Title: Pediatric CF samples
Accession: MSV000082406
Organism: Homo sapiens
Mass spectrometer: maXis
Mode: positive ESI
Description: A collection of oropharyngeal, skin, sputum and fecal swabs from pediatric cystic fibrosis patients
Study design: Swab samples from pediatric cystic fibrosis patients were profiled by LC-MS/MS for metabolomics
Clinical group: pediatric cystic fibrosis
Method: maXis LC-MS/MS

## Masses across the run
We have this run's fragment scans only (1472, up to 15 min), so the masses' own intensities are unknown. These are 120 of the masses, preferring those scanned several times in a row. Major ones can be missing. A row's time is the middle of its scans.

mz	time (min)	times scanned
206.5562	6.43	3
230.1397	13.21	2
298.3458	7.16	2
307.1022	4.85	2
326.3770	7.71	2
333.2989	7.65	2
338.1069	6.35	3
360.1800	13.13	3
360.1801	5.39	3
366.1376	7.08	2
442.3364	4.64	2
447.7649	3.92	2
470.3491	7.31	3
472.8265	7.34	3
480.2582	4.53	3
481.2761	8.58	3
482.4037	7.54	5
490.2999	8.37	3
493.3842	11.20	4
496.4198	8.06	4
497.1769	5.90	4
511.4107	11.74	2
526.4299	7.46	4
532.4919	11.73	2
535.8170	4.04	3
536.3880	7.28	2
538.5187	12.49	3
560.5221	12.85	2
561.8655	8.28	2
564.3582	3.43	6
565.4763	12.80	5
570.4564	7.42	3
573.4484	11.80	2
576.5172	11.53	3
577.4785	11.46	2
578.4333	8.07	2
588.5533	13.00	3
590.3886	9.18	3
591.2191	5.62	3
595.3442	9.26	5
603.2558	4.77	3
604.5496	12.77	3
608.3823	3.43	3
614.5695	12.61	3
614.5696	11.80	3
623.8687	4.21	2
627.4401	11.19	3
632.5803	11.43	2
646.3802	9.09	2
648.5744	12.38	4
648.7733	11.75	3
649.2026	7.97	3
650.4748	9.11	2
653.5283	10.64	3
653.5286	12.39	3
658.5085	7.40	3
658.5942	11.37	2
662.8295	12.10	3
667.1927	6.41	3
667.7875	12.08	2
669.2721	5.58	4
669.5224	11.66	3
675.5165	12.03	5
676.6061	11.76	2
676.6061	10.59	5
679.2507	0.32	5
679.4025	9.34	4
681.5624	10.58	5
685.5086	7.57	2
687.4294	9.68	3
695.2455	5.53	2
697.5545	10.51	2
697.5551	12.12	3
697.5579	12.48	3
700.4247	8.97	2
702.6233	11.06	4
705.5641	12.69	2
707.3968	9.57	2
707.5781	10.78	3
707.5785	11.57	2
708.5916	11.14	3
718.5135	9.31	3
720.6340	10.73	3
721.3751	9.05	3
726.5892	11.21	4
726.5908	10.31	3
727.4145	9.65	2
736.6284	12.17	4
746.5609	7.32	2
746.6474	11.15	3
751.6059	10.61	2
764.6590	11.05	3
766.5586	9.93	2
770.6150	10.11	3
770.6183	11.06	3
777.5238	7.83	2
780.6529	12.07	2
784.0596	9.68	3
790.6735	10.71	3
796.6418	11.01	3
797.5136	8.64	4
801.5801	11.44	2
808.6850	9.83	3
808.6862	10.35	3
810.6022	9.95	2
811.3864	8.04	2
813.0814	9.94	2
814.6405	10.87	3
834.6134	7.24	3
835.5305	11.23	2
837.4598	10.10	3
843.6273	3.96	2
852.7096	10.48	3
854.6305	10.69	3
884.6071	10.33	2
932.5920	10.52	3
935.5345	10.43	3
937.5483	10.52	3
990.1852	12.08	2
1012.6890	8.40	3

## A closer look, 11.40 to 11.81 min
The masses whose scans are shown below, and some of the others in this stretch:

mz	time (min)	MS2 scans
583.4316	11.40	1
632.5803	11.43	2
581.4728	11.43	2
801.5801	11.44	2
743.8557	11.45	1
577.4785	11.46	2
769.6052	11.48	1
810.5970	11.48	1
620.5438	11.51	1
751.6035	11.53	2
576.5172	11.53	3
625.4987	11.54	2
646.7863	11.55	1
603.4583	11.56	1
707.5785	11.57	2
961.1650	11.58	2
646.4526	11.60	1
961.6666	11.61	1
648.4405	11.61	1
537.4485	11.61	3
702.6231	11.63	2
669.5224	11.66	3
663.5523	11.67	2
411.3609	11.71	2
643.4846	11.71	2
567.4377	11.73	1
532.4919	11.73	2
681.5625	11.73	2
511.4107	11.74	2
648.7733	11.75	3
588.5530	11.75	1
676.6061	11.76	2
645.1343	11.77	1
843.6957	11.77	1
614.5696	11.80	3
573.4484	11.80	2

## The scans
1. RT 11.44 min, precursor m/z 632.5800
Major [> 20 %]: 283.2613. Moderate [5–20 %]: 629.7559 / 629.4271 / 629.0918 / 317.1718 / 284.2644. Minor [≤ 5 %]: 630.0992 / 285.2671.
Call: Ion formula probably C37H78NO6+.
Structure candidates for C37H74O6 [M+NH4]+, most likely first:
49% CCCCCCCCCCCCCCCC(=O)OCCOCCOCCOCCOCCCCCCCCCCCCC
51% none of these
Assigned peaks:
m/z 283.2613 C18H35O2+

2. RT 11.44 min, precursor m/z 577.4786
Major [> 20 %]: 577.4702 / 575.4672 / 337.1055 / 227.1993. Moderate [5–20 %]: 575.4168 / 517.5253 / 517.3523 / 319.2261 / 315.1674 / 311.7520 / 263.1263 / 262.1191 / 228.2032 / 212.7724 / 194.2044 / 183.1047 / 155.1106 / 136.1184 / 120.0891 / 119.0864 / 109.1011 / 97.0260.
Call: By mass alone: 109.1011 C8H13+. No confident formula. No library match.

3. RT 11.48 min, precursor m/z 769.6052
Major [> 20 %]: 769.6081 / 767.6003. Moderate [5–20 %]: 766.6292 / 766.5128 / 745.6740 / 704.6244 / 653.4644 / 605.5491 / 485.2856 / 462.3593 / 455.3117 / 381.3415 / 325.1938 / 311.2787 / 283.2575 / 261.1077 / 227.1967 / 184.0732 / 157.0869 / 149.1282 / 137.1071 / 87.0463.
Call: By mass alone: 149.1282 C6H17N2O2+, 137.1071 C8H13N2+. No confident formula. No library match.

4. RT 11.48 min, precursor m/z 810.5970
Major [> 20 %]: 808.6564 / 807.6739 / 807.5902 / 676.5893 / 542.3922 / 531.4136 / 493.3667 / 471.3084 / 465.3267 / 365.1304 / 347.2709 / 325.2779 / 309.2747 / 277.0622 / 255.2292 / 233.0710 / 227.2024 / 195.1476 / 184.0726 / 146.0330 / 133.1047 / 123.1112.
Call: Level 3: PC 38:4 | C46H84NO8P | [M+H]+.
Assigned peaks:
m/z 184.0726 C5H15NO4P+
m/z 277.0622 C14H14O4P+
m/z 471.3084 C22H48O8P+
m/z 493.3667 C29H52NO3P+•
m/z 531.4136 C30H60O5P+
m/z 676.5893 C43H81O3P+•

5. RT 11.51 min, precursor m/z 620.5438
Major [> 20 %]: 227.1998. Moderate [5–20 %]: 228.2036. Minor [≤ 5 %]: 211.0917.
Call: Tentatively CCCCCCCCCCCCCOCCOCCOCCOCCOCCOC(=O)CCCCCCCCCCC or a related isomer (C35H70O7, [M+NH4]+).
Assigned peaks:
m/z 227.1998 C14H27O2+

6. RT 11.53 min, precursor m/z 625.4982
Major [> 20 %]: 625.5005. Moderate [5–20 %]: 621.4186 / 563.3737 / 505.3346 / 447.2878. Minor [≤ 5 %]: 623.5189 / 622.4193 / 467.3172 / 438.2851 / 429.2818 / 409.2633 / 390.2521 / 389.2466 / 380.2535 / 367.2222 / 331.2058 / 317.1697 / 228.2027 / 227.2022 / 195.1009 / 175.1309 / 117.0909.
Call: Comes out with scan 5, and the two masses fit one molecule, C35H70O7, as [M+NH4]+ there and [M+Na]+ here. That would make the ion C35H70NaO7+.

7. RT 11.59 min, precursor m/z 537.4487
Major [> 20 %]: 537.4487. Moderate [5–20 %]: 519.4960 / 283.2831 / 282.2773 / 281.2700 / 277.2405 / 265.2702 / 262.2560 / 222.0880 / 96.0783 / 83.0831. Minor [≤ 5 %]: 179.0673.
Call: Ion formula probably C31H62NaO5+. This ion alone may not settle the call.

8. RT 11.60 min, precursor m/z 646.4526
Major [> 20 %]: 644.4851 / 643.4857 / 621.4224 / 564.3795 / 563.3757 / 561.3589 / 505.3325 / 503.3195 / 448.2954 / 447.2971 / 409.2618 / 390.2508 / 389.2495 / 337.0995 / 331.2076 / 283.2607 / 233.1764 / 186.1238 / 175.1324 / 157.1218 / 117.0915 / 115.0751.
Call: By mass alone: 157.1218 C9H17O2+, 117.0915 C6H13O2+, 115.0751 C6H11O2+. No confident formula. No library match.

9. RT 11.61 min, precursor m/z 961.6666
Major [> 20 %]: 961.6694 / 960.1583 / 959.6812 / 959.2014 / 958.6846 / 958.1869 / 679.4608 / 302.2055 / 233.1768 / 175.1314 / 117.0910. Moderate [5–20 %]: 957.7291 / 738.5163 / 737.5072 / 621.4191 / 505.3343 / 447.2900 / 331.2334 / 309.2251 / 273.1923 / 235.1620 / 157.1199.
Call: By mass alone: 117.0910 C6H13O2+. No confident formula. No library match.

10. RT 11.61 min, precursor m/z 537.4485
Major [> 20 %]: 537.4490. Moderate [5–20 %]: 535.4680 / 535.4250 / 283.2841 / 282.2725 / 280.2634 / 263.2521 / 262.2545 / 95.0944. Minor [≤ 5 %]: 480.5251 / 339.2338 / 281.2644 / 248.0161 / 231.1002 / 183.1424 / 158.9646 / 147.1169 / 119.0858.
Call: Ion formula probably C31H62NaO5+. This ion alone may not settle the call.

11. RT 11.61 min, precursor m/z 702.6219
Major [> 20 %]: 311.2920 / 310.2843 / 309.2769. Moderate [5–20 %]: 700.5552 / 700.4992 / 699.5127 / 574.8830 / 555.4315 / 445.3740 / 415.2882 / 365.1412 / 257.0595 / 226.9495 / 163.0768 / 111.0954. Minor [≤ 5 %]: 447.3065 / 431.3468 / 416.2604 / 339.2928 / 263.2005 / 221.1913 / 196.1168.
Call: Ion formula probably C41H84NO7+. This ion alone may not settle the call.
Assigned peaks:
m/z 196.1168 C7H18NO5+
m/z 263.2005 C17H27O2+
m/z 309.2769 C20H37O2+
m/z 311.2920 C20H39O2+

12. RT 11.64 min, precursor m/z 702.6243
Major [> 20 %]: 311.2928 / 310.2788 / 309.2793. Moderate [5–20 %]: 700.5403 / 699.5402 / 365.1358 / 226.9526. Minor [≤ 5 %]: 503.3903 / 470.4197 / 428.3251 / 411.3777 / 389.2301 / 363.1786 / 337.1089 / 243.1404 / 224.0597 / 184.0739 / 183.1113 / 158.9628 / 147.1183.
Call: Ion formula probably C41H84NO7+.
Assigned peaks:
m/z 309.2793 C20H37O2+
m/z 311.2928 C20H39O2+

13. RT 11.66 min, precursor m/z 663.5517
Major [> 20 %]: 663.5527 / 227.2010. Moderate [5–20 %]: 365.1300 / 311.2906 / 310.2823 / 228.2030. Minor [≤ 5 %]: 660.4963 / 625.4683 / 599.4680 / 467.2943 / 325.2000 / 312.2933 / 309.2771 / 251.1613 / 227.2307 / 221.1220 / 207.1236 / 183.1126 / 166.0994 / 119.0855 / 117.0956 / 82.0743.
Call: Ion formula probably C41H75O6+. A better scan would help confirm this.
Assigned peaks:
m/z 119.0855 C9H11+
m/z 227.2010 C14H27O2+
m/z 309.2771 C20H37O2+
m/z 325.2000 C18H29O5+
m/z 663.5527 C41H75O6+ (precursor)

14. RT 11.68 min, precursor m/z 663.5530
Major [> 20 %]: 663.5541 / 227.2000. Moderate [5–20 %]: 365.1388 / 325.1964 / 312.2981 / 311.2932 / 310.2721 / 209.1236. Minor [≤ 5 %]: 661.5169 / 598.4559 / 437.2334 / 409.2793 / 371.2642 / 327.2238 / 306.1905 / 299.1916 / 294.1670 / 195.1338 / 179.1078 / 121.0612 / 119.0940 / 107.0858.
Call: Ion formula probably C41H75O6+. A better scan would help confirm this.
Assigned peaks:
m/z 107.0858 C8H11+
m/z 227.2000 C14H27O2+
m/z 311.2932 C20H39O2+
m/z 663.5541 C41H75O6+ (precursor)

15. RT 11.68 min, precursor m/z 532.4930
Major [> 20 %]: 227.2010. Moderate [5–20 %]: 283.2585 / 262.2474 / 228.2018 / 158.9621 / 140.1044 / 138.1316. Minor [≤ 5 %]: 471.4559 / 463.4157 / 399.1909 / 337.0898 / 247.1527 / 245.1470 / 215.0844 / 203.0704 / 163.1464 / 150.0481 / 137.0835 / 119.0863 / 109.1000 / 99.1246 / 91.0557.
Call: Likely formula C31H62O5 ([M+NH4]+, ion C31H66NO5+). A better scan would help confirm this.
Structure candidates for C31H62O5 [M+NH4]+, most likely first:
44% 2-[2-(2-tridecoxyethoxy)ethoxy]ethyl dodecanoate, CCCCCCCCCCCCCOCCOCCOCCOC(=O)CCCCCCCCCCC
56% none of these
Assigned peaks:
m/z 109.1000 C8H13+
m/z 227.2010 C14H27O2+

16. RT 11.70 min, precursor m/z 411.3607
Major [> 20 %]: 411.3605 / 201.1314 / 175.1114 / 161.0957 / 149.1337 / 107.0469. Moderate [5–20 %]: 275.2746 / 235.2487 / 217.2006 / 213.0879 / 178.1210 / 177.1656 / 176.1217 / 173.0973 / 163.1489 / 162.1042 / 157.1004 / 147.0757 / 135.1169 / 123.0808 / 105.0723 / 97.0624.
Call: The ion is C29H47O+.

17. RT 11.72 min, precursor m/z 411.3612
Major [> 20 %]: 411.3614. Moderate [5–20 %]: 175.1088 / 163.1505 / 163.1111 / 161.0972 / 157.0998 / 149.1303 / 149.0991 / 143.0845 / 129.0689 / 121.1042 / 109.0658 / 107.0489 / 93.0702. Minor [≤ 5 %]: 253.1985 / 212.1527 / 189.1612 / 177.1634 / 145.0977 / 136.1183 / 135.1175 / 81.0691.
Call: Ion formula probably C29H47O+.

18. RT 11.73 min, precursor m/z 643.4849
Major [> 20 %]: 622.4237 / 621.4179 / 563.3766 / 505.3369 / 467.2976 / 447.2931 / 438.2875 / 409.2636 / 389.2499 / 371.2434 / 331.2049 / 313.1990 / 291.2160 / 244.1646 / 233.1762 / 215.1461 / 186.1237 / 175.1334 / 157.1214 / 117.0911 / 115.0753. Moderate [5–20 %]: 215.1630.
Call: By mass alone: 117.0911 C6H13O2+, 115.0753 C6H11O2+. No confident formula. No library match.

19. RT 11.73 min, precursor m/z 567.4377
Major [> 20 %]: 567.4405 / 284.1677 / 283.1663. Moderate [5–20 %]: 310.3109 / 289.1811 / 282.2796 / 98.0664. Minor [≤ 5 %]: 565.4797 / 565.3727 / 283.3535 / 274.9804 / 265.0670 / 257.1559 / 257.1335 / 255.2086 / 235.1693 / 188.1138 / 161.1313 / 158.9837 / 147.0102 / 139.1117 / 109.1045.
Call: Ion formula probably C37H59O4+. A better scan would help confirm this. Much of the strong signal is not assigned to this ion.

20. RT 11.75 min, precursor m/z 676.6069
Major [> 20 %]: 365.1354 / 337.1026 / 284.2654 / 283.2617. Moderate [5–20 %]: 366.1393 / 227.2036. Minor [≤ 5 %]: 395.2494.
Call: [M+NH4]+ of C39H78O7; probably CCCCCCCCCCCCCCCC(=O)OCCOCCOCCOCCOCCOCCCCCCCCCCCCC or a near isomer.
Assigned peaks:
m/z 283.2617 C18H35O2+

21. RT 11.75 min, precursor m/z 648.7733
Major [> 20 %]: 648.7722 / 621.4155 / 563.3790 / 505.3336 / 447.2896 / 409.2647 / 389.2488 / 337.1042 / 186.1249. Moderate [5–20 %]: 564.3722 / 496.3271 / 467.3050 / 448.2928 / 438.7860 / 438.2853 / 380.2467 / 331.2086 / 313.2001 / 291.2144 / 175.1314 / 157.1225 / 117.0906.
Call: By mass alone: 157.1225 C9H17O2+. No confident formula. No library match.

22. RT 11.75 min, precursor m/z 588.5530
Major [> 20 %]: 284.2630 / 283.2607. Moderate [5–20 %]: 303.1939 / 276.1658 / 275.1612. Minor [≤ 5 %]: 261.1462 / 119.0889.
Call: Ion formula probably C35H74NO5+. A better scan would help confirm this.

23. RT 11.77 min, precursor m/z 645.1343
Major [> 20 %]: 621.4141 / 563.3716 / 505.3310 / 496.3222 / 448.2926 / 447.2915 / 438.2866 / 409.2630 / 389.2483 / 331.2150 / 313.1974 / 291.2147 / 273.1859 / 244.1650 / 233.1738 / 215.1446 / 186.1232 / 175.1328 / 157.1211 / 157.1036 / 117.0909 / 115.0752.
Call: By mass alone: 117.0909 C6H13O2+, 115.0752 C6H11O2+. No confident formula. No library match.

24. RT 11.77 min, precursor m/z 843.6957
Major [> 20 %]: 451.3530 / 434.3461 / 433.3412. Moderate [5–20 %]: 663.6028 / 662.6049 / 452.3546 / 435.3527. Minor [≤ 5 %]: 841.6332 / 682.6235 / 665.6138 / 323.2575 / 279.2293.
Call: Ion formula probably C58H92NaO2+.
Assigned peaks:
m/z 433.3412 C29H46NaO+
m/z 451.3530 C29H48NaO2+

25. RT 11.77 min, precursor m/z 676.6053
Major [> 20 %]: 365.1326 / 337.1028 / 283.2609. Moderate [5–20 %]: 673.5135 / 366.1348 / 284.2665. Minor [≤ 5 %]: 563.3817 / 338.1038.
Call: [M+NH4]+ of C39H78O7; probably CCCCCCCCCCCCCCCC(=O)OCCOCCOCCOCCOCCOCCCCCCCCCCCCC or a near isomer.

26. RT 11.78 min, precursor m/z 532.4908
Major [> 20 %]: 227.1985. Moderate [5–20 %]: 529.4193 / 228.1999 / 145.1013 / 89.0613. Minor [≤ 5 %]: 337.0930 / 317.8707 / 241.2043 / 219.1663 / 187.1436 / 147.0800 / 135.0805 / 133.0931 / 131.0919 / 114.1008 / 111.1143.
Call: The ion is C31H66NO5+. A better scan would help confirm this.

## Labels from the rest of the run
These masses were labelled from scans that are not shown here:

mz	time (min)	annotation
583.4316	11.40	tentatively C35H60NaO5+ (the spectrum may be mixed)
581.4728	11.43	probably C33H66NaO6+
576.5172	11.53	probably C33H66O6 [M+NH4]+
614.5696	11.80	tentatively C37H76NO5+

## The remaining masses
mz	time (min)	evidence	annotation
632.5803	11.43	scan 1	tentatively C37H78NO6+, in a PEG-type series, so probably a contaminant
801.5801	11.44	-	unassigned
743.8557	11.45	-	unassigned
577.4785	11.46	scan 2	unassigned
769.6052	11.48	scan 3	unassigned
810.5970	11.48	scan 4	PC 38:4, C46H84NO8P [M+H]+
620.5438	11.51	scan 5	tentatively CCCCCCCCCCCCCOCCOCCOCCOCCOCCOC(=O)CCCCCCCCCCC or an isomer, C35H70O7 [M+NH4]+, usually a lab contaminant
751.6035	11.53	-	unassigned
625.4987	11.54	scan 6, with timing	probably [M+Na]+ of the molecule that gives 620.5438 (C35H70O7), usually a lab contaminant
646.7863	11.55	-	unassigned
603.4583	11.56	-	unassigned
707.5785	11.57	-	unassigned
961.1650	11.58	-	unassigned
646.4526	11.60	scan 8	unassigned
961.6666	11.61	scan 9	unassigned
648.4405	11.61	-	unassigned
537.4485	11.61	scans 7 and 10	tentatively C31H62NaO5+
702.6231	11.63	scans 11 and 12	tentatively C41H84NO7+
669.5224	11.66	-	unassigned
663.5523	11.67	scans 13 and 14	tentatively C41H75O6+
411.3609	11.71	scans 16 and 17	probably C29H47O+
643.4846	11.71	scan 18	unassigned
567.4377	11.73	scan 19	tentatively C37H59O4+ (the spectrum may be mixed)
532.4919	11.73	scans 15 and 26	probably C31H62O5 [M+NH4]+
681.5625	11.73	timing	probably [M+Na]+ of the molecule that gives 676.6061 (C39H78O7), usually a lab contaminant
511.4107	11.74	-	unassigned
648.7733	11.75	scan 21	unassigned
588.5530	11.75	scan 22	tentatively C35H74NO5+, in a PEG-type series, so probably a contaminant
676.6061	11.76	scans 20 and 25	likely CCCCCCCCCCCCCCCC(=O)OCCOCCOCCOCCOCCOCCCCCCCCCCCCC or an isomer, C39H78O7 [M+NH4]+, usually a lab contaminant
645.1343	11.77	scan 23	unassigned
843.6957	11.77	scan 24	tentatively C58H92NaO2+
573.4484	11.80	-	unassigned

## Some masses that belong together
- At 11.51 min, 2 masses probably come from one molecule, tentatively CCCCCCCCCCCCCOCCOCCOCCOCCOCCOC(=O)CCCCCCCCCCC or an isomer (C35H70O7), usually a lab contaminant: 620.5438 [M+NH4]+ and 625.4987 [M+Na]+.
- At 11.76 min, 2 masses probably come from one molecule, likely CCCCCCCCCCCCCCCC(=O)OCCOCCOCCOCCOCCOCCCCCCCCCCCCC or an isomer (C39H78O7), usually a lab contaminant: 676.6061 [M+NH4]+ and 681.5625 [M+Na]+.